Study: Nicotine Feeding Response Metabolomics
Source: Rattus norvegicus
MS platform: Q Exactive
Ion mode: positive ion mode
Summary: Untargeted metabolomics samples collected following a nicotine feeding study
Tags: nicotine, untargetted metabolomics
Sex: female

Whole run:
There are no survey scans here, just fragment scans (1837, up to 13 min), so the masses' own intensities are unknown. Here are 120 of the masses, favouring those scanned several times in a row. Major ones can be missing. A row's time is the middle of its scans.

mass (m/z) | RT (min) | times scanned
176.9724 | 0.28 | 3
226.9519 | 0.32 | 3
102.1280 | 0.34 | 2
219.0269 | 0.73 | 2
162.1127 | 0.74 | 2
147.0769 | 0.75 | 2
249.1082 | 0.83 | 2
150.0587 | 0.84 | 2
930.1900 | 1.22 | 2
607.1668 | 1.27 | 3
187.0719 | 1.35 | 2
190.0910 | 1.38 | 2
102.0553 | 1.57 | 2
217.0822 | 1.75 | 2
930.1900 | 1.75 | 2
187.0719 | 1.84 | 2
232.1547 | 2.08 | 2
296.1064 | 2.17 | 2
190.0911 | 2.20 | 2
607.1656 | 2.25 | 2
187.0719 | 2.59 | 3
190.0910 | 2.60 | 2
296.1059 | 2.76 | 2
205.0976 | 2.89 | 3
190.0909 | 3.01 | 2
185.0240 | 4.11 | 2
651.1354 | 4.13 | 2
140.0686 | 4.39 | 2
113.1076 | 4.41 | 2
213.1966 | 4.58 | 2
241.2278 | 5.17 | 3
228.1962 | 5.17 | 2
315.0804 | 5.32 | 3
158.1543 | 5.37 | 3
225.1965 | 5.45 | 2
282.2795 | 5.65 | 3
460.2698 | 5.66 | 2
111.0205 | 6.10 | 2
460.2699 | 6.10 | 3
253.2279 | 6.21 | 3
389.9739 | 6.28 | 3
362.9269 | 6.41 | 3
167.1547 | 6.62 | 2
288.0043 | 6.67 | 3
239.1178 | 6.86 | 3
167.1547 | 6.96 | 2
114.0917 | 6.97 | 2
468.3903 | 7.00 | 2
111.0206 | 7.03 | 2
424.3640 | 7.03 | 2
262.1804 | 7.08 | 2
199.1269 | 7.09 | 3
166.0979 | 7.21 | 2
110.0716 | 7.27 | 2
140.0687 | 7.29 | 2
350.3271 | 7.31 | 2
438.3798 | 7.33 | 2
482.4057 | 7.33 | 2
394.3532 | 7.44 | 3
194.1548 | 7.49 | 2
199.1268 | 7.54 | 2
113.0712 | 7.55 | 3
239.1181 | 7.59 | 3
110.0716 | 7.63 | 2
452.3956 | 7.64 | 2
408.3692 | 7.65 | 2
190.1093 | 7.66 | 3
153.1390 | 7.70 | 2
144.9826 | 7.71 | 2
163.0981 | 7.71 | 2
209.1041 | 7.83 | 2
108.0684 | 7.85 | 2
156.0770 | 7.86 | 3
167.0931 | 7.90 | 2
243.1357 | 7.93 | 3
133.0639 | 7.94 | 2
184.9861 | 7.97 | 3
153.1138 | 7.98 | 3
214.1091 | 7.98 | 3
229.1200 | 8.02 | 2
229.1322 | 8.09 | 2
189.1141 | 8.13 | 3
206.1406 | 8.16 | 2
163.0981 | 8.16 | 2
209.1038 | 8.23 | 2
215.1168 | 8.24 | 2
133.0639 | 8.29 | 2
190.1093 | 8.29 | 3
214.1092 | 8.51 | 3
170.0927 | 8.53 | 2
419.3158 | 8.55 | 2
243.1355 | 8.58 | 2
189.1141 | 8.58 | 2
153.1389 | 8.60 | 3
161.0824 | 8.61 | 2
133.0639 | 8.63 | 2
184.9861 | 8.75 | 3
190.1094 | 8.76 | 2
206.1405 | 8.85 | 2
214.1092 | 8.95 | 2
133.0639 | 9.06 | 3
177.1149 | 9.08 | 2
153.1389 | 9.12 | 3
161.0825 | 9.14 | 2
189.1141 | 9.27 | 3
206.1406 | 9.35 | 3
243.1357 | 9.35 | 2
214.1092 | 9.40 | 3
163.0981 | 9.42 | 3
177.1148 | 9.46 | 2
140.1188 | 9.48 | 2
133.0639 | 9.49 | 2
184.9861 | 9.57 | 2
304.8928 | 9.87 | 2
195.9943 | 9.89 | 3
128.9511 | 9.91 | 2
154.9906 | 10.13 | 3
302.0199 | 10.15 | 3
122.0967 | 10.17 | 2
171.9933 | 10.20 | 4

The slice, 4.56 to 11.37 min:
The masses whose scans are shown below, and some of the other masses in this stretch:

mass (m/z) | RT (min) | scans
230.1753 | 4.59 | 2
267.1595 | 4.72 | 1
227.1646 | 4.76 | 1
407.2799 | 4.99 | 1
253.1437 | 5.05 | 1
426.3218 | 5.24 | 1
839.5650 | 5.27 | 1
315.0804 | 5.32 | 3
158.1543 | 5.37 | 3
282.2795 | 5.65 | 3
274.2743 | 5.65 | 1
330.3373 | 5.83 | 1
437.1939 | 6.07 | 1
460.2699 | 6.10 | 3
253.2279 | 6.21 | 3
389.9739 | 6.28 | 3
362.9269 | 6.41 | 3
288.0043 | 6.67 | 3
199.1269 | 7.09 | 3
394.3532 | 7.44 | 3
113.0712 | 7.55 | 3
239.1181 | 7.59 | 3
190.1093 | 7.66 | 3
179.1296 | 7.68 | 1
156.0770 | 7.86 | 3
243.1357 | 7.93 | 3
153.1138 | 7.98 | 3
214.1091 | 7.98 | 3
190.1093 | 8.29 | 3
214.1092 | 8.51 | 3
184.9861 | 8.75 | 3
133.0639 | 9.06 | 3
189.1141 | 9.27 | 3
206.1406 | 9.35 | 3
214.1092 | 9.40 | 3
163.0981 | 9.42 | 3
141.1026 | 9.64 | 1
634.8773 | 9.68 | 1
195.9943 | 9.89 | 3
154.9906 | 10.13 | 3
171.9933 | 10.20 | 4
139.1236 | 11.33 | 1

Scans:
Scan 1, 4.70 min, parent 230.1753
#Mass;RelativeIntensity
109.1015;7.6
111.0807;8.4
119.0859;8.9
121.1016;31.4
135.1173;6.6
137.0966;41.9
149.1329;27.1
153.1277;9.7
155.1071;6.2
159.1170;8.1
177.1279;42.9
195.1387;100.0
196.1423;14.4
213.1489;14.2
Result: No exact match. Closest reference: 2-((1S)-1-Hydroxypentyl)-4-methoxy-2,3-dihydropyran-6-one, CCCCC(O)C1CC(OC)=CC(=O)O1 ([M+NH4]+ 232.1543), shifted by -1.9793 (+CH2 -O). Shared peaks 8, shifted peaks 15. Formula C12H20O3, [M+NH4]+. The scaffold is a hypothesis.
Peaks: m/z 213.1489 C12H21O3+ (NH3 lost); m/z 195.1387 C12H19O2+ (H2O + NH3 lost); m/z 177.1279 C12H17O+ (2 H2O + NH3 lost); m/z 155.1071 C9H15O2+ (C3H9NO lost); m/z 153.1277 C10H17O+ (C2H7NO2 lost); m/z 149.1329 C11H17+; m/z 137.0966 C9H13O+; m/z 135.1173 C10H15+; m/z 121.1016 C9H13+; m/z 119.0859 C9H11+; m/z 111.0807 C7H11O+; m/z 109.1015 C8H13+

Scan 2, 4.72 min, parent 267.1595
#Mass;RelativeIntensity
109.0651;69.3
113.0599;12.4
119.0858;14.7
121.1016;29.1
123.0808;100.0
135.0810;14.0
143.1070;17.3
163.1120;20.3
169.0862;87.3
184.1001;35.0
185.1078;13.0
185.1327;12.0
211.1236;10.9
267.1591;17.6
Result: The ion is C15H23O4+.
Peaks: m/z 267.1591 C15H23O4+ (precursor); m/z 185.1327 C14H17+; m/z 169.0862 C9H13O3+ (C6H10O lost); m/z 163.1120 C11H15O+; m/z 143.1070 C8H15O2+; m/z 135.0810 C9H11O+; m/z 123.0808 C8H11O+; m/z 121.1016 C9H13+; m/z 119.0858 C9H11+; m/z 113.0599 C6H9O2+; m/z 109.0651 C7H9O+

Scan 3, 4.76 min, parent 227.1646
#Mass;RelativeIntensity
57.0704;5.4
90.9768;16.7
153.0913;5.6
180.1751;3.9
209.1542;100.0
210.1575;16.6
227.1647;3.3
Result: The ion is C13H23O3+.
Peaks: m/z 227.1647 C13H23O3+ (precursor); m/z 209.1542 C13H21O2+ (H2O lost); m/z 153.0913 C9H13O2+ (C4H10O lost); m/z 57.0704 C4H9+

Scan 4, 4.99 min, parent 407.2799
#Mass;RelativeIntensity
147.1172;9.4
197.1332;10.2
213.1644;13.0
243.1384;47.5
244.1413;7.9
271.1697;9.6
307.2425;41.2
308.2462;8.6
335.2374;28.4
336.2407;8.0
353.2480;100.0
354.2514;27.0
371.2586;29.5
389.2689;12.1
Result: 3-alpha-7-beta-12-keto, C24H38O5, [M+H]+, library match (level 2). SMILES CC(CCC(=O)O)C1CCC2C3C(O)CC4CC(O)CCC4(C)C3CC(=O)C12C.
Peaks: m/z 389.2689 C24H37O4+ (H2O lost); m/z 371.2586 C24H35O3+ (2 H2O lost); m/z 353.2480 C24H33O2+ (3 H2O lost); m/z 335.2374 C24H31O+; m/z 307.2425 C23H31+; m/z 213.1644 C16H21+; m/z 197.1332 C15H17+; m/z 147.1172 C11H15+

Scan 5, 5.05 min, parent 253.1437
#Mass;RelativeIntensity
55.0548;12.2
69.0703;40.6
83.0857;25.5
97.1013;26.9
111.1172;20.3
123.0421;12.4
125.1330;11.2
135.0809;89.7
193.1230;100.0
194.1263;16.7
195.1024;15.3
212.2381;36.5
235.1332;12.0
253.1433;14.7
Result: Likely formula C14H20O4 ([M+H]+, ion C14H21O4+).
Peaks: m/z 253.1433 C14H21O4+ (precursor); m/z 235.1332 C14H19O3+ (H2O lost); m/z 195.1024 C11H15O3+ (C3H6O lost); m/z 193.1230 C12H17O2+ (C2H4O2 lost); m/z 135.0809 C9H11O+; m/z 125.1330 C9H17+; m/z 111.1172 C8H15+; m/z 97.1013 C7H13+; m/z 83.0857 C6H11+; m/z 69.0703 C5H9+; m/z 55.0548 C4H7+

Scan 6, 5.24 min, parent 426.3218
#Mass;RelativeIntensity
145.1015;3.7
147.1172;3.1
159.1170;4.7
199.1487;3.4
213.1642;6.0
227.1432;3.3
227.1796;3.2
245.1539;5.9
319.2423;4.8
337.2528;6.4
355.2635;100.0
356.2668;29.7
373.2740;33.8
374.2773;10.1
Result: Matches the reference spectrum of cholic acid. Formula C24H40O5, ion [M+NH4]+, structure CC(CCC(=O)O)C1CCC2C3C(O)CC4CC(O)CCC4(C)C3CC(O)C12C. (Steroids and steroid derivatives).
Peaks: m/z 373.2740 C24H37O3+ (2 H2O + NH3 lost); m/z 355.2635 C24H35O2+; m/z 337.2528 C24H33O+; m/z 227.1796 C17H23+; m/z 227.1432 C16H19O+; m/z 213.1642 C16H21+; m/z 199.1487 C15H19+; m/z 159.1170 C12H15+; m/z 147.1172 C11H15+; m/z 145.1015 C11H13+

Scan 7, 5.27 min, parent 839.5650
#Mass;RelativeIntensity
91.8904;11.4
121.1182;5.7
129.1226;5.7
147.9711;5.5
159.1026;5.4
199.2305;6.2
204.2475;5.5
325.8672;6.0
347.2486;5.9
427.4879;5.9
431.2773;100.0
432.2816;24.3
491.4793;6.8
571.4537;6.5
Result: Comes out with scan 6, and together they fit one molecule, C24H40O5, as [M+NH4]+ there and [2M+Na]+ here. That would make the ion C48H80NaO10+.
Peaks: m/z 571.4537 C31H64NaO7+; m/z 491.4793 C31H64NaO2+; m/z 431.2773 C24H40NaO5+; m/z 159.1026 C8H15O3+

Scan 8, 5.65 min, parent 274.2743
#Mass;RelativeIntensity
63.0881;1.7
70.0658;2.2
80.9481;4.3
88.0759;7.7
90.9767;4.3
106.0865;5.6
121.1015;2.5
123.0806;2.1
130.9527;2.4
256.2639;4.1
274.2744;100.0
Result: The ion is C16H36NO2+. Likely class: Fatty Acyls.
Peaks: m/z 274.2744 C16H36NO2+ (precursor); m/z 256.2639 C16H34NO+ (H2O lost); m/z 121.1015 C9H13+

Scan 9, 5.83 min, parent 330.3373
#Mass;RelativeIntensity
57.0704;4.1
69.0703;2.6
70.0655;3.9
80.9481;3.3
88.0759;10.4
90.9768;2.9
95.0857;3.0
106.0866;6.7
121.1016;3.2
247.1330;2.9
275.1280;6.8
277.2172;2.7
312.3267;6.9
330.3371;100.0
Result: The ion is C20H44NO2+.
Peaks: m/z 330.3371 C20H44NO2+ (precursor); m/z 312.3267 C20H42NO+ (H2O lost); m/z 121.1016 C9H13+; m/z 106.0866 C4H12NO2+; m/z 95.0857 C7H11+; m/z 88.0759 C4H10NO+; m/z 70.0655 C4H8N+; m/z 69.0703 C5H9+; m/z 57.0704 C4H9+
Ranked candidates: 10% eicosanoate, CCCCCCCCCCCCCCCCCCCC(=O)O as [M+NH4]+; 6% 2-[hexadecyl(2-hydroxyethyl)amino]ethanol, CCCCCCCCCCCCCCCCN(CCO)CCO as [M+H]+; 5% Methyl nonadecanoate, CCCCCCCCCCCCCCCCCCC(=O)OC as [M+NH4]+; 79% other

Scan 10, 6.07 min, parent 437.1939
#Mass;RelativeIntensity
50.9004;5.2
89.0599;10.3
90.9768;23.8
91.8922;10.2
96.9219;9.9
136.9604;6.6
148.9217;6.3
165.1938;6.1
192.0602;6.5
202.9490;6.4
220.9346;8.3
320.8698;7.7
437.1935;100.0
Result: Ion formula probably C24H30NaO6+. A better scan would help confirm this.

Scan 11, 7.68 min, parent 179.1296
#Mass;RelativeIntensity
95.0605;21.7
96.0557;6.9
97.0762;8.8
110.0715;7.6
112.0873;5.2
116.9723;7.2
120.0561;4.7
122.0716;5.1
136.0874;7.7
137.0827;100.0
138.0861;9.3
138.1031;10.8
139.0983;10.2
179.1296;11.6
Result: The ion is C9H15N4+.
Peaks: m/z 179.1296 C9H15N4+ (precursor); m/z 139.0983 C6H11N4+ (C3H4 lost); m/z 138.1031 C7H12N3+ (C2H3N lost); m/z 137.0827 C6H9N4+ (C3H6 lost); m/z 136.0874 C7H10N3+ (C2H5N lost); m/z 122.0716 C6H8N3+ (C3H7N lost); m/z 120.0561 C6H6N3+ (C3H9N lost); m/z 112.0873 C5H10N3+ (C4H5N lost); m/z 110.0715 C5H8N3+ (C4H7N lost); m/z 97.0762 C5H9N2+ (C4H6N2 lost); m/z 96.0557 C4H6N3+ (C5H9N lost); m/z 95.0605 C5H7N2+ (C4H8N2 lost)

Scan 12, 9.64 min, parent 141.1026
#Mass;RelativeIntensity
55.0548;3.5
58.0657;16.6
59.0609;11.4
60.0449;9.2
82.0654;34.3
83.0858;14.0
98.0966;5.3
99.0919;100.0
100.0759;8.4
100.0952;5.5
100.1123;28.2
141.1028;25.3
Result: The ion is C7H13N2O+.
Peaks: m/z 141.1028 C7H13N2O+ (precursor); m/z 100.0759 C5H10NO+ (C2H3N lost); m/z 99.0919 C5H11N2+ (C2H2O lost); m/z 98.0966 C6H12N+ (HNCO lost); m/z 83.0858 C6H11+ (CH2N2O lost); m/z 82.0654 C5H8N+ (C2H5NO lost); m/z 60.0449 C2H6NO+ (C5H7N lost); m/z 59.0609 C2H7N2+ (C5H6O lost); m/z 58.0657 C3H8N+ (C4H5NO lost)

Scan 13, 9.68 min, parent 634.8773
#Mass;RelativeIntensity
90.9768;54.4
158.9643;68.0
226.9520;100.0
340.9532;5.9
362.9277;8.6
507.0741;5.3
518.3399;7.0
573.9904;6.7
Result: Likely salt cluster ion.

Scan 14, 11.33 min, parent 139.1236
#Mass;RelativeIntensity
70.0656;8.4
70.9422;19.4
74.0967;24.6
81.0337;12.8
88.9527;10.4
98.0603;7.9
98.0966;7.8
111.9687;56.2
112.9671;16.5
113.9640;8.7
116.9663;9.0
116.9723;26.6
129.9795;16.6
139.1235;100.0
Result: Ion formula probably C8H15N2+. The call may need more than this one scan. Some main peaks are unassigned, so the spectrum may be mixed.

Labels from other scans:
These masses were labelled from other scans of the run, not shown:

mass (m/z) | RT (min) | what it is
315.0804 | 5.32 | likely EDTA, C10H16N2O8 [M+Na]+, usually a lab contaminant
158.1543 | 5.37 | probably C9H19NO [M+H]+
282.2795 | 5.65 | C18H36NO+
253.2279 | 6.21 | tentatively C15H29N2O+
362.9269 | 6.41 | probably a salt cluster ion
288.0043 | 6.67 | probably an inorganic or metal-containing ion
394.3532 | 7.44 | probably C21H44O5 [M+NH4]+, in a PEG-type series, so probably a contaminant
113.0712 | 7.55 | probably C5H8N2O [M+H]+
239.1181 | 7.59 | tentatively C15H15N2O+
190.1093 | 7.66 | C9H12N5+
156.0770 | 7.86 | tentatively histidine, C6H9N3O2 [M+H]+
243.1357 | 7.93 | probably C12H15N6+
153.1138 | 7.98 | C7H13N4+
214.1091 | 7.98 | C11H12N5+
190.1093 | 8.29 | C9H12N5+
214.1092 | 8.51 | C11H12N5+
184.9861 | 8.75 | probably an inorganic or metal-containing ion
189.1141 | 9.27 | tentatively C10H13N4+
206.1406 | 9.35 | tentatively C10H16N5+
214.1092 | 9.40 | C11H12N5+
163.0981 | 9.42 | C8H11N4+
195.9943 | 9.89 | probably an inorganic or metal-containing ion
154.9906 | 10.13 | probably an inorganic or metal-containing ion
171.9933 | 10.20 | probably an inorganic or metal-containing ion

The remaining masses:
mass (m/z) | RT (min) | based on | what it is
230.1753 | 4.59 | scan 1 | probably C12H20O3 [M+NH4]+
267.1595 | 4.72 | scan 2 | C15H23O4+
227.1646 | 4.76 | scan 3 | C13H23O3+
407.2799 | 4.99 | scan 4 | putatively 3-alpha-7-beta-12-keto, C24H38O5 [M+H]+
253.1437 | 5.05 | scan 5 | probably C14H20O4 [M+H]+
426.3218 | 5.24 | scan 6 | putatively cholic acid, C24H40O5 [M+NH4]+
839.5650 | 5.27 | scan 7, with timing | probably [2M+Na]+ of the molecule that gives 426.3218 (putatively cholic acid)
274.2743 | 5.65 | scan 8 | C16H36NO2+
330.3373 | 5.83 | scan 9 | C20H44NO2+
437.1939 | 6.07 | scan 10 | tentatively C24H30NaO6+
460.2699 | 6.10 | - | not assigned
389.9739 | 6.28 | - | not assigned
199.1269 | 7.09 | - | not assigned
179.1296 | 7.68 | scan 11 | C9H15N4+
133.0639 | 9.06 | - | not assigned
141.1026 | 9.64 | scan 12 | C7H13N2O+
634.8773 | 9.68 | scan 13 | probably a salt cluster ion
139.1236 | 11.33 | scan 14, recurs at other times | tentatively C8H15N2+ (the spectrum may be mixed) (perhaps background, or a peak's tail)

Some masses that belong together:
- At 5.24 min, 2 masses probably come from one molecule, putatively cholic acid (C24H40O5): 426.3218 [M+NH4]+ and 839.5650 [2M+Na]+.